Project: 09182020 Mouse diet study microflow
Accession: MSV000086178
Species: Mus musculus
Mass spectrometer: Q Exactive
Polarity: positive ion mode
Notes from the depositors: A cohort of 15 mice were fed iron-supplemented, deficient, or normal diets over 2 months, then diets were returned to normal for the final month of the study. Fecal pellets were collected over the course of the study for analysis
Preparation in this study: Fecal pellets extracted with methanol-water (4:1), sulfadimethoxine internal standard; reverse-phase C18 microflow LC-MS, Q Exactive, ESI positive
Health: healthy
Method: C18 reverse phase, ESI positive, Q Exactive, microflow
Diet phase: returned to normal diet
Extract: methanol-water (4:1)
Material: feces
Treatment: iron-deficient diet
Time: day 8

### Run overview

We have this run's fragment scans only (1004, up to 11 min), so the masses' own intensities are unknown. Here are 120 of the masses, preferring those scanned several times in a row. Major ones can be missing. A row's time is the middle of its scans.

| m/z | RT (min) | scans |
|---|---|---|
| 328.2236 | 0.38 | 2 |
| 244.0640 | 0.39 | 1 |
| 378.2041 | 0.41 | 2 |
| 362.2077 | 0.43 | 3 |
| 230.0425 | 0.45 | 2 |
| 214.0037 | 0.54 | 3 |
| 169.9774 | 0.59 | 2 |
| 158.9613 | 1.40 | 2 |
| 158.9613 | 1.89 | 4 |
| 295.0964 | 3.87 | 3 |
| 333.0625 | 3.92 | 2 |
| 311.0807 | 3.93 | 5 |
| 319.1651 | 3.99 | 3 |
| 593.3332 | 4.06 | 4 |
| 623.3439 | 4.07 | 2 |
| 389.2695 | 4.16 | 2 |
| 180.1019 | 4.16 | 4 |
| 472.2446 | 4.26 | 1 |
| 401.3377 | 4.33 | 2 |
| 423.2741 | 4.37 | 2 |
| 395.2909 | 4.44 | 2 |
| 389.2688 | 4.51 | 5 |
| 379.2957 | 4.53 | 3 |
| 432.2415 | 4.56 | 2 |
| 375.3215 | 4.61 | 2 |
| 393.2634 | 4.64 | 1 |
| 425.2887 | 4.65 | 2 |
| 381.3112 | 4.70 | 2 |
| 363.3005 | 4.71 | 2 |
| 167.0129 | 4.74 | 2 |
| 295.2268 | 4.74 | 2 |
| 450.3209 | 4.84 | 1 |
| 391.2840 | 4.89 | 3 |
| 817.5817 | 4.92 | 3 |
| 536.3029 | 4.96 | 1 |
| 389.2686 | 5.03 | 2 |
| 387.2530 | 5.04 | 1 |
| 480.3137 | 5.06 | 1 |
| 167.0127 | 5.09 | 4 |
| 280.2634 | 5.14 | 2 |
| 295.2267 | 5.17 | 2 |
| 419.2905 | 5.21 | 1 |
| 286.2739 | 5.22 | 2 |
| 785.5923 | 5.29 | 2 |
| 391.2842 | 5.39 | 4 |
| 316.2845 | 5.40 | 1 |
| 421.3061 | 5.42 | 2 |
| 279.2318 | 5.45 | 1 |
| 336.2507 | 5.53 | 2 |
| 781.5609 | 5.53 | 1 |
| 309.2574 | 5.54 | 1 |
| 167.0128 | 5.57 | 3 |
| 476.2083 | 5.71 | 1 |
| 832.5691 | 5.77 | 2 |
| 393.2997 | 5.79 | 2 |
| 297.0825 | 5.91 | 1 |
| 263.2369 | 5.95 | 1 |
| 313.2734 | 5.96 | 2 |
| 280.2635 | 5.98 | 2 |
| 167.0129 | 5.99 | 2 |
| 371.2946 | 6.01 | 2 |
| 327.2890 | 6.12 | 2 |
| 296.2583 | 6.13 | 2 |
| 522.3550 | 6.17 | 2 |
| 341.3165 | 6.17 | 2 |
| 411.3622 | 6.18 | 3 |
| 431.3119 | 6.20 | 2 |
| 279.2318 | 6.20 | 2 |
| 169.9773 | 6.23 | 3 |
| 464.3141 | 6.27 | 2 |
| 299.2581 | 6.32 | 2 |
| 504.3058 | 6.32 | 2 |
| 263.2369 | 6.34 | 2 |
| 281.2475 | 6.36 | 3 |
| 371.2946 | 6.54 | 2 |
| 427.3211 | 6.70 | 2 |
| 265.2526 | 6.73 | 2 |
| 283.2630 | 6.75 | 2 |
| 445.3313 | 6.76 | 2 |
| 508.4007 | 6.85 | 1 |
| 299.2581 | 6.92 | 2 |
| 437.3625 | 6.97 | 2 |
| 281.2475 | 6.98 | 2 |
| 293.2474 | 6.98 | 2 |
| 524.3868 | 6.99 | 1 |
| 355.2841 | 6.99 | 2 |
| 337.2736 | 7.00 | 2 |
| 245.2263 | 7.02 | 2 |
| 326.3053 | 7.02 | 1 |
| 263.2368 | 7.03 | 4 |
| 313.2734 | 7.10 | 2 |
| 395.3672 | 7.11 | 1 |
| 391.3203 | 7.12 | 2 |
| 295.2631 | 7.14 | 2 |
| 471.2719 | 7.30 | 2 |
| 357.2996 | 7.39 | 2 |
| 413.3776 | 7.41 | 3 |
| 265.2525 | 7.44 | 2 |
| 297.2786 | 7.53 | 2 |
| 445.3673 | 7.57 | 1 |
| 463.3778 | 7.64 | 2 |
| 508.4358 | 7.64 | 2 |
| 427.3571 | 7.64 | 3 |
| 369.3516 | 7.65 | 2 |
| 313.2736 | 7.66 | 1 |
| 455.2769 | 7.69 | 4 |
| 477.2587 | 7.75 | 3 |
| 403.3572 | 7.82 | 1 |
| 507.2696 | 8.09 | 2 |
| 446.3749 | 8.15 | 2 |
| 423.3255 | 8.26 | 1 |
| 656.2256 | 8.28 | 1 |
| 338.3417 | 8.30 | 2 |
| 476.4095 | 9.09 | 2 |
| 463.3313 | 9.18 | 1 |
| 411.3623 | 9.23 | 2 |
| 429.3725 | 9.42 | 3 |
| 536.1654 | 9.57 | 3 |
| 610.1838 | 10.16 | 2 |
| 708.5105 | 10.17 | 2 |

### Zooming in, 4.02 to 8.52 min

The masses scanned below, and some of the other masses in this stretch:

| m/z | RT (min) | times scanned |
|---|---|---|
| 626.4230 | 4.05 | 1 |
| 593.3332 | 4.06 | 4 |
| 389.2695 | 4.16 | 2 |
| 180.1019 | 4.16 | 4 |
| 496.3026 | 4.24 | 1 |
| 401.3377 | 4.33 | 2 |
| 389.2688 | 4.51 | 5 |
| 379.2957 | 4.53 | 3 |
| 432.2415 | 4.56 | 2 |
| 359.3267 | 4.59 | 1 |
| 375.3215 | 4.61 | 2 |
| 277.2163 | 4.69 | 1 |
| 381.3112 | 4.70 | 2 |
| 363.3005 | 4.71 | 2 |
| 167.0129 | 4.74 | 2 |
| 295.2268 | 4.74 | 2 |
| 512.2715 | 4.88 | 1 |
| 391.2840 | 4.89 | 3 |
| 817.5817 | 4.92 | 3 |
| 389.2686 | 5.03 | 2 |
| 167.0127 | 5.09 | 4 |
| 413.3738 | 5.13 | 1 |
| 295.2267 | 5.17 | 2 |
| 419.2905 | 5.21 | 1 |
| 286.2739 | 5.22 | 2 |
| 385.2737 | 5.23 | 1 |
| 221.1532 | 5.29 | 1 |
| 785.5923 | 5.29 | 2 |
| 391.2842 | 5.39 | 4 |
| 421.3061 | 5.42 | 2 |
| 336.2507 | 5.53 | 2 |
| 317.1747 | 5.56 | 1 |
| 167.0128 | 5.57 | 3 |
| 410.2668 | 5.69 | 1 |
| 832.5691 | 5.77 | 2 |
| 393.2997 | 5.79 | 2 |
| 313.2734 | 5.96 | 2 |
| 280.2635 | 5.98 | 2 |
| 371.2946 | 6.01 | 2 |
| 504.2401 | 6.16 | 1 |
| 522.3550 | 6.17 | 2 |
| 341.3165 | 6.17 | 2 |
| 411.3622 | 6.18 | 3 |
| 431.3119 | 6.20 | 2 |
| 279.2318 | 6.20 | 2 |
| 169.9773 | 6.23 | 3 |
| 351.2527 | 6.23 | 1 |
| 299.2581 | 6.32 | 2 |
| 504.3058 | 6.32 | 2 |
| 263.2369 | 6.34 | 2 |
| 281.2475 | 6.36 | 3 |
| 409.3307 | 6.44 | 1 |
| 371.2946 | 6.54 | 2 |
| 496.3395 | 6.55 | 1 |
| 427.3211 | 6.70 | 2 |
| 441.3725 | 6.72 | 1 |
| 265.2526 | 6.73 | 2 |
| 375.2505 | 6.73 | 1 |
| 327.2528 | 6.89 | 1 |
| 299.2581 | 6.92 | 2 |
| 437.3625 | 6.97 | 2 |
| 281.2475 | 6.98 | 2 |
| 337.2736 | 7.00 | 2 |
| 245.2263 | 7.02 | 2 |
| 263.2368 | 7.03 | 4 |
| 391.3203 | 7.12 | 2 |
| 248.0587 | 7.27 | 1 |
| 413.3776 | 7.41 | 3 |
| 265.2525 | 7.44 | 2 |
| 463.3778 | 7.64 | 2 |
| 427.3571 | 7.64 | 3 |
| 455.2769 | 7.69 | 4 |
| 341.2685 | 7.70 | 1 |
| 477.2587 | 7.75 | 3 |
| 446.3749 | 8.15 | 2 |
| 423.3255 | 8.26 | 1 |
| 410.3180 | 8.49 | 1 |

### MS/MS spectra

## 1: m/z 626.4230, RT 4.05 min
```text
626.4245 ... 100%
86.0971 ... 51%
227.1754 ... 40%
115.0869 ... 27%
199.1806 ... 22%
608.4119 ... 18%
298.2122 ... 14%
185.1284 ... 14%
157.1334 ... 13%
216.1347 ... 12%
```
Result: C30H56N7O7+; most likely C30H55N7O7 as [M+H]+. No structure assigned. Class: Carboxylic acids and derivatives.
Assigned peaks: 86.0971: C5H12N+; 115.0869: C5H11N2O+; 157.1334: C8H17N2O+; 185.1284: C9H17N2O2+; 199.1806: C11H23N2O+; 216.1347: C9H18N3O3+; 227.1754: C12H23N2O2+; 298.2122: C13H26N6O2+•; 626.4245: C30H56N7O7+ (precursor)

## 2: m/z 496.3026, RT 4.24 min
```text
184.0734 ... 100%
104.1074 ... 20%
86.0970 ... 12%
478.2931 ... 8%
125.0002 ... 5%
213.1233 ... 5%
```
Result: [M+H]+ of PC 15:0, C23H46NO8P.
Assigned peaks: 86.0970: C5H12N+; 104.1074: C5H14NO+; 125.0002: C2H6O4P+; 184.0734: C5H15NO4P+; 478.2931: C23H45NO7P+ (loss of H2O)

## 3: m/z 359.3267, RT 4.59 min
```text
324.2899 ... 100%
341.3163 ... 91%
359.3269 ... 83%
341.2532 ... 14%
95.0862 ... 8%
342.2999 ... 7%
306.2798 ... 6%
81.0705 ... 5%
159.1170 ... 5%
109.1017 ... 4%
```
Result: C20H43N2O3+; most likely C20H42N2O3 as [M+H]+. No structure assigned.
Candidates for C20H42N2O3 [M+H]+, with the chance of each: NCCCCNC(=O)CCCCCCCCC(O)CCCCCCO (in silico): 8%; NCCCCNC(=O)CCCCCCCC(O)CCCCCCCO (in silico): 7%; none of these: 85%
Assigned peaks: 81.0705: C6H9+; 95.0862: C7H11+; 109.1017: C8H13+; 159.1170: C12H15+; 306.2798: C20H36NO+ (loss of 2 H2O + NH3); 324.2899: C20H38NO2+ (loss of H2O + NH3); 341.3163: C20H41N2O2+ (loss of H2O); 359.3269: C20H43N2O3+ (precursor)

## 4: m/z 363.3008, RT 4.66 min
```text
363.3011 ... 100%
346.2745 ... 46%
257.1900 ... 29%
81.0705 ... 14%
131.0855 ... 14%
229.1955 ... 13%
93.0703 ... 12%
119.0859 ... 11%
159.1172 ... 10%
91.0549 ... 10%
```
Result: Tentative composition C22H39N2O2+.
Assigned peaks: 81.0705: C6H9+; 91.0549: C7H7+; 93.0703: C7H9+; 119.0859: C9H11+; 131.0855: C10H11+; 159.1172: C12H15+; 229.1955: C17H25+; 346.2745: C22H36NO2+ (loss of NH3); 363.3011: C22H39N2O2+ (precursor)

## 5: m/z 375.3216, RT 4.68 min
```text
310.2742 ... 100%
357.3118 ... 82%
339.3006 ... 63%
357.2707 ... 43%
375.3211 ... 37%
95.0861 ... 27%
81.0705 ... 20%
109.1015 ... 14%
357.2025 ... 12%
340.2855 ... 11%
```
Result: C20H43N2O4+; most likely C20H42N2O4 as [M+H]+. No structure assigned.
Assigned peaks: 81.0705: C6H9+; 95.0861: C7H11+; 109.1015: C8H13+; 310.2742: C19H36NO2+; 339.3006: C20H39N2O2+ (loss of 2 H2O); 340.2855: C20H38NO3+ (loss of H2O + NH3); 357.3118: C20H41N2O3+ (loss of H2O); 375.3211: C20H43N2O4+ (precursor)

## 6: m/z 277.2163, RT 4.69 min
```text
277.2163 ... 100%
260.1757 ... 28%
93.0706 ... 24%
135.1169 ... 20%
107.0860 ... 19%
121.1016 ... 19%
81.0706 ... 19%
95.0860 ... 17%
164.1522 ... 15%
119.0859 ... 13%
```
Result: The ion is C18H29O2+.
Assigned peaks: 81.0706: C6H9+; 93.0706: C7H9+; 95.0860: C7H11+; 107.0860: C8H11+; 119.0859: C9H11+; 277.2163: C18H29O2+ (precursor)

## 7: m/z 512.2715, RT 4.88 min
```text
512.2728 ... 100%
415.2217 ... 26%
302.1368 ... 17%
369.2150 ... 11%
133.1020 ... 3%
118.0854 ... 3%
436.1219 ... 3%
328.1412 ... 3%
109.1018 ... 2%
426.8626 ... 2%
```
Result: C26H39N3NaO6+; most likely C26H39N3O6 as [M+Na]+. No structure assigned. Class: Carboxylic acids and derivatives. This scan alone may not settle the call.
Assigned peaks: 109.1018: C8H13+; 133.1020: C10H13+; 302.1368: C15H21NNaO4+; 369.2150: C20H30N2NaO3+; 415.2217: C21H32N2NaO5+ (loss of C5H7NO); 512.2728: C26H39N3NaO6+ (precursor)

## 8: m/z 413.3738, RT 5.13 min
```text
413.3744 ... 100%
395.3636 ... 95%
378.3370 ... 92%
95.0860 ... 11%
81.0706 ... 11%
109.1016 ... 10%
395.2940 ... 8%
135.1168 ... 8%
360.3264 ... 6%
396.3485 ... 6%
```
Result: C24H49N2O3+; most likely C24H48N2O3 as [M+H]+. No structure assigned.
Assigned peaks: 81.0706: C6H9+; 95.0860: C7H11+; 109.1016: C8H13+; 360.3264: C24H42NO+ (loss of 2 H2O + NH3); 378.3370: C24H44NO2+ (loss of H2O + NH3); 395.3636: C24H47N2O2+ (loss of H2O); 396.3485: C24H46NO3+ (loss of NH3); 413.3744: C24H49N2O3+ (precursor)

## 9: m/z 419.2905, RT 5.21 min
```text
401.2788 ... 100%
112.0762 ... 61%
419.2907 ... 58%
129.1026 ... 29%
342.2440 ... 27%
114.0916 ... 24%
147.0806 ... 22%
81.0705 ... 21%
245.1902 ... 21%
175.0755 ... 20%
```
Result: By mass alone: 129.1026 C6H13N2O+, 114.0916 C6H12NO+, 112.0762 C6H10NO+, 81.0705 C6H9+. No formula scored well. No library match.

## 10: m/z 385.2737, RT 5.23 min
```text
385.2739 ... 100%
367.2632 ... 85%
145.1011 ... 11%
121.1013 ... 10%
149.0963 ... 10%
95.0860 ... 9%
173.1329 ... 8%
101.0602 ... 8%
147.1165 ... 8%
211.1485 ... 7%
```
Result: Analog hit: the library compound | CC(C=CC(=O)O)C1CCC2C3C(O)CC4CC(O)CCC4(C)C3CCC12C | [M+H-H2O]+ | delta +12.0000 | +C. That gives C25H37O3+. The scaffold is a hypothesis.
Assigned peaks: 95.0860: C7H11+; 145.1011: C11H13+; 147.1165: C11H15+; 173.1329: C13H17+; 211.1485: C16H19+; 367.2632: C25H35O2+ (loss of H2O); 385.2739: C25H37O3+ (precursor)

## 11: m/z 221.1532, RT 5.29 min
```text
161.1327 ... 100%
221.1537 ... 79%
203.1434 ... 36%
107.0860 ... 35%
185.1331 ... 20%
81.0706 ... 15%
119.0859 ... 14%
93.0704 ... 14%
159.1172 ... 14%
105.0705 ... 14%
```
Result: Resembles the [M+H-H2O]+ spectrum of Walleminone (C=C1CC(O)C(O)C(C)C(=O)CC2C1CC2(C)C, m/z 235.1693); the precursor differs by -CH2. That gives C14H21O2+. The formula is firmer than the structure.
Assigned peaks: 81.0706: C6H9+; 93.0704: C7H9+; 105.0705: C8H9+; 107.0860: C8H11+; 119.0859: C9H11+; 159.1172: C12H15+ (loss of C2H6O2); 161.1327: C12H17+ (loss of C2H4O2); 185.1331: C14H17+ (loss of 2 H2O); 203.1434: C14H19O+ (loss of H2O); 221.1537: C14H21O2+ (precursor)

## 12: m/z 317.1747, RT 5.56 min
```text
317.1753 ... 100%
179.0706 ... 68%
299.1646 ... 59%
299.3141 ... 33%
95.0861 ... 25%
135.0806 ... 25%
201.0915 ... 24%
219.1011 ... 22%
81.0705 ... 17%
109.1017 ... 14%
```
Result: The ion is C19H25O4+.
Assigned peaks: 81.0705: C6H9+; 95.0861: C7H11+; 109.1017: C8H13+; 135.0806: C9H11O+; 179.0706: C10H11O3+; 201.0915: C13H13O2+; 219.1011: C13H15O3+ (loss of C6H10O); 299.1646: C19H23O3+ (loss of H2O); 317.1753: C19H25O4+ (precursor)

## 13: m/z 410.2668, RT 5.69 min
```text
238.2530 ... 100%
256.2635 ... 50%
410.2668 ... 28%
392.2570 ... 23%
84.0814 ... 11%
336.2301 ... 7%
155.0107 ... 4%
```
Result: [M+H]+ of LPE O-14:1, C19H40NO6P.
Assigned peaks: 84.0814: C5H10N+; 155.0107: C3H8O5P+; 238.2530: C16H32N+; 256.2635: C16H34NO+; 336.2301: C16H35NO4P+ (loss of C3H6O2); 392.2570: C19H39NO5P+ (loss of H2O); 410.2668: C19H41NO6P+ (precursor)

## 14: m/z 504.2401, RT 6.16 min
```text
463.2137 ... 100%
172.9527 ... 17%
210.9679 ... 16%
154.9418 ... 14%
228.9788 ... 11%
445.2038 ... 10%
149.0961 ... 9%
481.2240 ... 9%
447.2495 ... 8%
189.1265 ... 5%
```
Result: Tentative composition C25H39NNaO6S+. This ion alone may not settle the call.
Assigned peaks: 149.0961: C10H13O+; 154.9418: C3NaO4S+; 172.9527: C3H2NaO5S+; 210.9679: C6H4NaO5S+; 228.9788: C6H6NaO6S+; 445.2038: C23H34NaO5S+ (loss of C2H5NO); 463.2137: C23H36NaO6S+ (loss of C2H3N)

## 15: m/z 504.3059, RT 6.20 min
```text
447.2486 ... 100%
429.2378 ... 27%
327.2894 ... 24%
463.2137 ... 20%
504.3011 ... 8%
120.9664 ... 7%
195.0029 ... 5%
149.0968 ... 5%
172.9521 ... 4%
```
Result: C23H48NNaO7P+; most likely C23H48NO7P as [M+Na]+. No structure assigned. Class: Glycerophospholipids.
Candidates for C23H48NO7P [M+Na]+, with the chance of each: CCCCCCCCCCCCCCCCC(=O)OCC(O)COP(=O)(O)OCCNC (in silico): 21%; none of these: 79%
Assigned peaks: 149.0968: C10H13O+; 195.0029: C3H9NaO6P+; 327.2894: C20H39O3+; 429.2378: C20H39NaO6P+ (loss of C3H9NO); 447.2486: C20H41NaO7P+ (loss of C3H7N)

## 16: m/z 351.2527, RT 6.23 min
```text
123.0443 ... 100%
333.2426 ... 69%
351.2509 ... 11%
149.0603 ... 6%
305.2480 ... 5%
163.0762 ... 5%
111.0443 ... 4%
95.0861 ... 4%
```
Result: Formula only (level 4): ion C21H35O4+; adduct uncertain.
Assigned peaks: 95.0861: C7H11+; 111.0443: C6H7O2+; 123.0443: C7H7O2+; 149.0603: C9H9O2+; 163.0762: C10H11O2+; 305.2480: C20H33O2+ (loss of CH2O2); 333.2426: C21H33O3+ (loss of H2O); 351.2509: C21H35O4+ (precursor)

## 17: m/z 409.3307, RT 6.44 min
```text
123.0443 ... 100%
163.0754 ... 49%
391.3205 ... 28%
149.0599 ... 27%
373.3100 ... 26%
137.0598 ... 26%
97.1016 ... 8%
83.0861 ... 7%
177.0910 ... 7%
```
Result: C25H45O4+; most likely C25H44O4 as [M+H]+. No structure assigned. Class: Fatty Acyls.
Assigned peaks: 83.0861: C6H11+; 97.1016: C7H13+; 123.0443: C7H7O2+; 137.0598: C8H9O2+; 149.0599: C9H9O2+; 163.0754: C10H11O2+; 177.0910: C11H13O2+; 373.3100: C25H41O2+ (loss of 2 H2O); 391.3205: C25H43O3+ (loss of H2O)

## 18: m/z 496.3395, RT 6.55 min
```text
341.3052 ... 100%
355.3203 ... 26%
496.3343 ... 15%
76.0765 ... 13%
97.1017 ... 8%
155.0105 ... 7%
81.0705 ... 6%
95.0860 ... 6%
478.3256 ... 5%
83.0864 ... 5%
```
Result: The ion is C24H51NO7P+. Class: Glycerophospholipids.
Assigned peaks: 76.0765: C3H10NO+; 81.0705: C6H9+; 83.0864: C6H11+; 95.0860: C7H11+; 97.1017: C7H13+; 155.0105: C3H8O5P+; 341.3052: C21H41O3+

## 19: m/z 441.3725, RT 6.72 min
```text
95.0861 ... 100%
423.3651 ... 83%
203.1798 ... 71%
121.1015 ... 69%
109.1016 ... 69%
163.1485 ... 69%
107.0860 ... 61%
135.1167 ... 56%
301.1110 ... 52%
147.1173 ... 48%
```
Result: The ion is C30H49O2+. Class: Prenol lipids.
Assigned peaks: 95.0861: C7H11+; 107.0860: C8H11+; 109.1016: C8H13+; 147.1173: C11H15+; 163.1485: C12H19+; 203.1798: C15H23+

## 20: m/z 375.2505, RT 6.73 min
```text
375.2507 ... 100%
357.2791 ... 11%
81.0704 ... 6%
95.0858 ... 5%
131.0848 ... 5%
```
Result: The ion is C21H36NaO4+. This ion alone may not settle the call.

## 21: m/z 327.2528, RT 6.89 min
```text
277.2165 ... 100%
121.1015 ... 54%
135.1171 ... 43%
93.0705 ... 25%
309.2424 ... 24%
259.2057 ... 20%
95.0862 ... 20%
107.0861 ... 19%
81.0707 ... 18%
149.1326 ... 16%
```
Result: C19H35O4+; most likely C19H34O4 as [M+H]+. No structure assigned. Class: Fatty Acyls.
Assigned peaks: 81.0707: C6H9+; 93.0705: C7H9+; 95.0862: C7H11+; 107.0861: C8H11+; 149.1326: C11H17+; 259.2057: C18H27O+; 277.2165: C18H29O2+; 309.2424: C19H33O3+ (loss of H2O)

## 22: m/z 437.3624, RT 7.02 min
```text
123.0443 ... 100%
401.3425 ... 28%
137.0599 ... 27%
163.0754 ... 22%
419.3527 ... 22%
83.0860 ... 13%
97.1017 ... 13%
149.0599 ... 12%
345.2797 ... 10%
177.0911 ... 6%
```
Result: C27H49O4+; most likely C27H48O4 as [M+H]+. No structure assigned. Class: Fatty Acyls.
Candidates for C27H48O4 [M+H]+, with the chance of each: CCCCCCC(O)C(O)CCCCCCCCCCCCCc1cc(O)cc(O)c1 (in silico): 5%; OCCCCCCCCCCCCCCCCCCCC(O)Cc1cc(O)cc(O)c1 (in silico): 5%; CCCCCCCCC(O)C(O)CCCCCCCCCCCc1cc(O)cc(O)c1 (in silico): 4%; none of these: 86%
Assigned peaks: 83.0860: C6H11+; 97.1017: C7H13+; 123.0443: C7H7O2+; 137.0599: C8H9O2+; 149.0599: C9H9O2+; 163.0754: C10H11O2+; 177.0911: C11H13O2+; 401.3425: C27H45O2+ (loss of 2 H2O); 419.3527: C27H47O3+ (loss of H2O)

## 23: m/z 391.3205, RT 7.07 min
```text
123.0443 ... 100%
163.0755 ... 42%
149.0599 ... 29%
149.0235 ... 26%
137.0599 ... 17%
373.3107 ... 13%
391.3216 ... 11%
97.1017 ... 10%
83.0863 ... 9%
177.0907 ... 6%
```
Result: The ion is C25H43O3+. Class: Fatty Acyls.
Candidates for C25H42O3 [M+H]+, with the chance of each: 1-(3,5-dihydroxyphenyl)nonadecan-2-one, CCCCCCCCCCCCCCCCCC(=O)Cc1cc(O)cc(O)c1: 10%; OCCCCCCCCCCC=CCCCCCCCc1cc(O)cc(O)c1 (in silico): 3%; none of these: 87%
Assigned peaks: 83.0863: C6H11+; 97.1017: C7H13+; 123.0443: C7H7O2+; 137.0599: C8H9O2+; 149.0599: C9H9O2+; 163.0755: C10H11O2+; 177.0907: C11H13O2+; 373.3107: C25H41O2+ (loss of H2O); 391.3216: C25H43O3+ (precursor)

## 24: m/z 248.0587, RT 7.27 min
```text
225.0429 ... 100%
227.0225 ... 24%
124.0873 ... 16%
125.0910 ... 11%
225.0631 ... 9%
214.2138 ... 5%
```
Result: Likely siloxane background ion.

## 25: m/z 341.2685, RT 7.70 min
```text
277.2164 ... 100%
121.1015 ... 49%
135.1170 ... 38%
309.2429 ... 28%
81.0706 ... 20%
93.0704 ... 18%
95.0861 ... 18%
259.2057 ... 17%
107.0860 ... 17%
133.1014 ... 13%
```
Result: C20H37O4+; most likely C20H36O4 as [M+H]+. No structure assigned. Class: Fatty Acyls.
Candidates for C20H36O4 [M+H]+, with the chance of each: dimethyl (E)-octadec-9-enedioate, COC(=O)CCCCCCCC=CCCCCCCCC(=O)OC: 43%; none of these: 57%
Assigned peaks: 81.0706: C6H9+; 93.0704: C7H9+; 95.0861: C7H11+; 107.0860: C8H11+; 133.1014: C10H13+; 259.2057: C18H27O+; 277.2164: C18H29O2+; 309.2429: C19H33O3+ (loss of CH4O)

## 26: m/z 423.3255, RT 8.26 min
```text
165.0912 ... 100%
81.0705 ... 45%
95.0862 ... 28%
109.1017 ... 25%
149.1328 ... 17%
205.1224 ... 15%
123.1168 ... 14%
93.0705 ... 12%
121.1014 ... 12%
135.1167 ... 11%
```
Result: The ion is C29H43O2+. Class: Prenol lipids.
Assigned peaks: 81.0705: C6H9+; 93.0705: C7H9+; 95.0862: C7H11+; 109.1017: C8H13+; 123.1168: C9H15+; 149.1328: C11H17+; 165.0912: C10H13O2+; 205.1224: C13H17O2+

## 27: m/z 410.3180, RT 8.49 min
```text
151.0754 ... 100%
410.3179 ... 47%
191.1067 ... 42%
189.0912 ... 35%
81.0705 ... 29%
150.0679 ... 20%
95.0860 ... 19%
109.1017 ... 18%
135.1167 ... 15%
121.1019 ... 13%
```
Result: The ion is best explained as C28H42O2+.
Assigned peaks: 81.0705: C6H9+; 95.0860: C7H11+; 109.1017: C8H13+; 150.0679: C9H10O2+•; 151.0754: C9H11O2+; 189.0912: C12H13O2+; 191.1067: C12H15O2+; 410.3179: C28H42O2+ (precursor)

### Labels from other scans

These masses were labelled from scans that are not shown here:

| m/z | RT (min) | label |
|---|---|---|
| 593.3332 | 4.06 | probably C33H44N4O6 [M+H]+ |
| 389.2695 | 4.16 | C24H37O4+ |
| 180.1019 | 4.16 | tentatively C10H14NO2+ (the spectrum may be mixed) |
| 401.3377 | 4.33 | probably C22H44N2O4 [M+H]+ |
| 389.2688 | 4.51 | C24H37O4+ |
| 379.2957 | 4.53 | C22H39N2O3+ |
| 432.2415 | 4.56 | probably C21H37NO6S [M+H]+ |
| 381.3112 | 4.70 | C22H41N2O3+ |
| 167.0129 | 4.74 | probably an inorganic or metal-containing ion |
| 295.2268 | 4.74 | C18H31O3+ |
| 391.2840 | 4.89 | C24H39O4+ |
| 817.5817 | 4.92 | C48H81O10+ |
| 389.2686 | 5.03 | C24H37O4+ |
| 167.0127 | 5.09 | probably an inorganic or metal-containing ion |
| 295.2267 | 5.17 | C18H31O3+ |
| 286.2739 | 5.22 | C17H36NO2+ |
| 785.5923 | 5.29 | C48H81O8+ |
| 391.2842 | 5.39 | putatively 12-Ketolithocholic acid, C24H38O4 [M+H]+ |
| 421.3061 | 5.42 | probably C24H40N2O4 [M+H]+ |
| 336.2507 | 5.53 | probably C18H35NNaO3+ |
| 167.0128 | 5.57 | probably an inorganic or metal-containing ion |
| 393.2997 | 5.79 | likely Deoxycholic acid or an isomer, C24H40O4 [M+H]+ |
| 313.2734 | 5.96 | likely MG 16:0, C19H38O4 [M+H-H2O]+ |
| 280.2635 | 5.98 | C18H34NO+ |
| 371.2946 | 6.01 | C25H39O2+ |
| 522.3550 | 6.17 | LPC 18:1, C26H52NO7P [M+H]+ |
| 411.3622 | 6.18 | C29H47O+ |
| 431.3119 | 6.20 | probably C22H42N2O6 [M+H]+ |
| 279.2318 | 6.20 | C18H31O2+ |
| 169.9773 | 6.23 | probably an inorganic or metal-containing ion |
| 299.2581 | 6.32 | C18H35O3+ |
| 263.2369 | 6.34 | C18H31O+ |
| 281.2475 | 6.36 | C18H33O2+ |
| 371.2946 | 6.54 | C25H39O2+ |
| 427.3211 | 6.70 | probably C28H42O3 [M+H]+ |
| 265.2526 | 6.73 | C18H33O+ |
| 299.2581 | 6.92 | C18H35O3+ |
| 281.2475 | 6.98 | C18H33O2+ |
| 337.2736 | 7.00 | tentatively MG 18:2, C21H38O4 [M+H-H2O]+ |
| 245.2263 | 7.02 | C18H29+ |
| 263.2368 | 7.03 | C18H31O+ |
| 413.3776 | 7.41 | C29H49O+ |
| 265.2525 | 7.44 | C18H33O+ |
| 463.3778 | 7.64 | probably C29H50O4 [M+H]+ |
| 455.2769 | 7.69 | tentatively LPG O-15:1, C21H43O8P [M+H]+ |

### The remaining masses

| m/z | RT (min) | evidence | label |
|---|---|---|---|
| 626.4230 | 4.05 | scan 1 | probably C30H55N7O7 [M+H]+ |
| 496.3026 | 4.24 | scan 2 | PC 15:0, C23H46NO8P [M+H]+ |
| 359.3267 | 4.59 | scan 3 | probably C20H42N2O3 [M+H]+ |
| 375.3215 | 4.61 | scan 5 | probably C20H42N2O4 [M+H]+ |
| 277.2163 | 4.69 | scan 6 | C18H29O2+ |
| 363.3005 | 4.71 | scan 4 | tentatively C22H39N2O2+ |
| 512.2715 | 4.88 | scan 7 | probably C26H39N3O6 [M+Na]+ |
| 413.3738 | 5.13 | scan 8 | probably C24H48N2O3 [M+H]+ |
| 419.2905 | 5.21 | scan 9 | unknown |
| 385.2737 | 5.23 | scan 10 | C25H37O3+ |
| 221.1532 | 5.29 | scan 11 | C14H21O2+ |
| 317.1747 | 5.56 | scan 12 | C19H25O4+ |
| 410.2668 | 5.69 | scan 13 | LPE O-14:1, C19H40NO6P [M+H]+ |
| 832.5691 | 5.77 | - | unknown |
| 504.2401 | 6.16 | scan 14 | tentatively C25H39NNaO6S+ |
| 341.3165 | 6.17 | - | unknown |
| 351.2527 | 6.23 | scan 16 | C21H35O4+ |
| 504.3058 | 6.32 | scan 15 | probably C23H48NO7P [M+Na]+ |
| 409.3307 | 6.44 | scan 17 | probably C25H44O4 [M+H]+ |
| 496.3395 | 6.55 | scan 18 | C24H51NO7P+ |
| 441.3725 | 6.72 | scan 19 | C30H49O2+ |
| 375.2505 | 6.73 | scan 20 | probably C21H36NaO4+ |
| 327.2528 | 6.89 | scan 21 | probably C19H34O4 [M+H]+ |
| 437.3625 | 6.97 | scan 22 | probably C27H48O4 [M+H]+ |
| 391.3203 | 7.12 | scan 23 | C25H43O3+ |
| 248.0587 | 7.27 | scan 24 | probably a siloxane background ion |
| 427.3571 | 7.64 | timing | probably [M+H-2H2O]+ of the molecule that gives 463.3778 (C29H50O4) |
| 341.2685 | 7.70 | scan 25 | probably C20H36O4 [M+H]+ |
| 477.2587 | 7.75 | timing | probably [M+Na]+ of the molecule that gives 455.2769 (tentatively LPG O-15:1) |
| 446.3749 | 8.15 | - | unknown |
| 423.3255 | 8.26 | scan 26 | C29H43O2+ |
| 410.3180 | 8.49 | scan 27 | C28H42O2+ |

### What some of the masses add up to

- At 7.64 min, 2 masses probably come from one molecule, C29H50O4: 463.3778 [M+H]+ and 427.3571 [M+H-2H2O]+.
- At 7.69 min, 2 masses probably come from one molecule, tentatively LPG O-15:1 (C21H43O8P): 455.2769 [M+H]+ and 477.2587 [M+Na]+.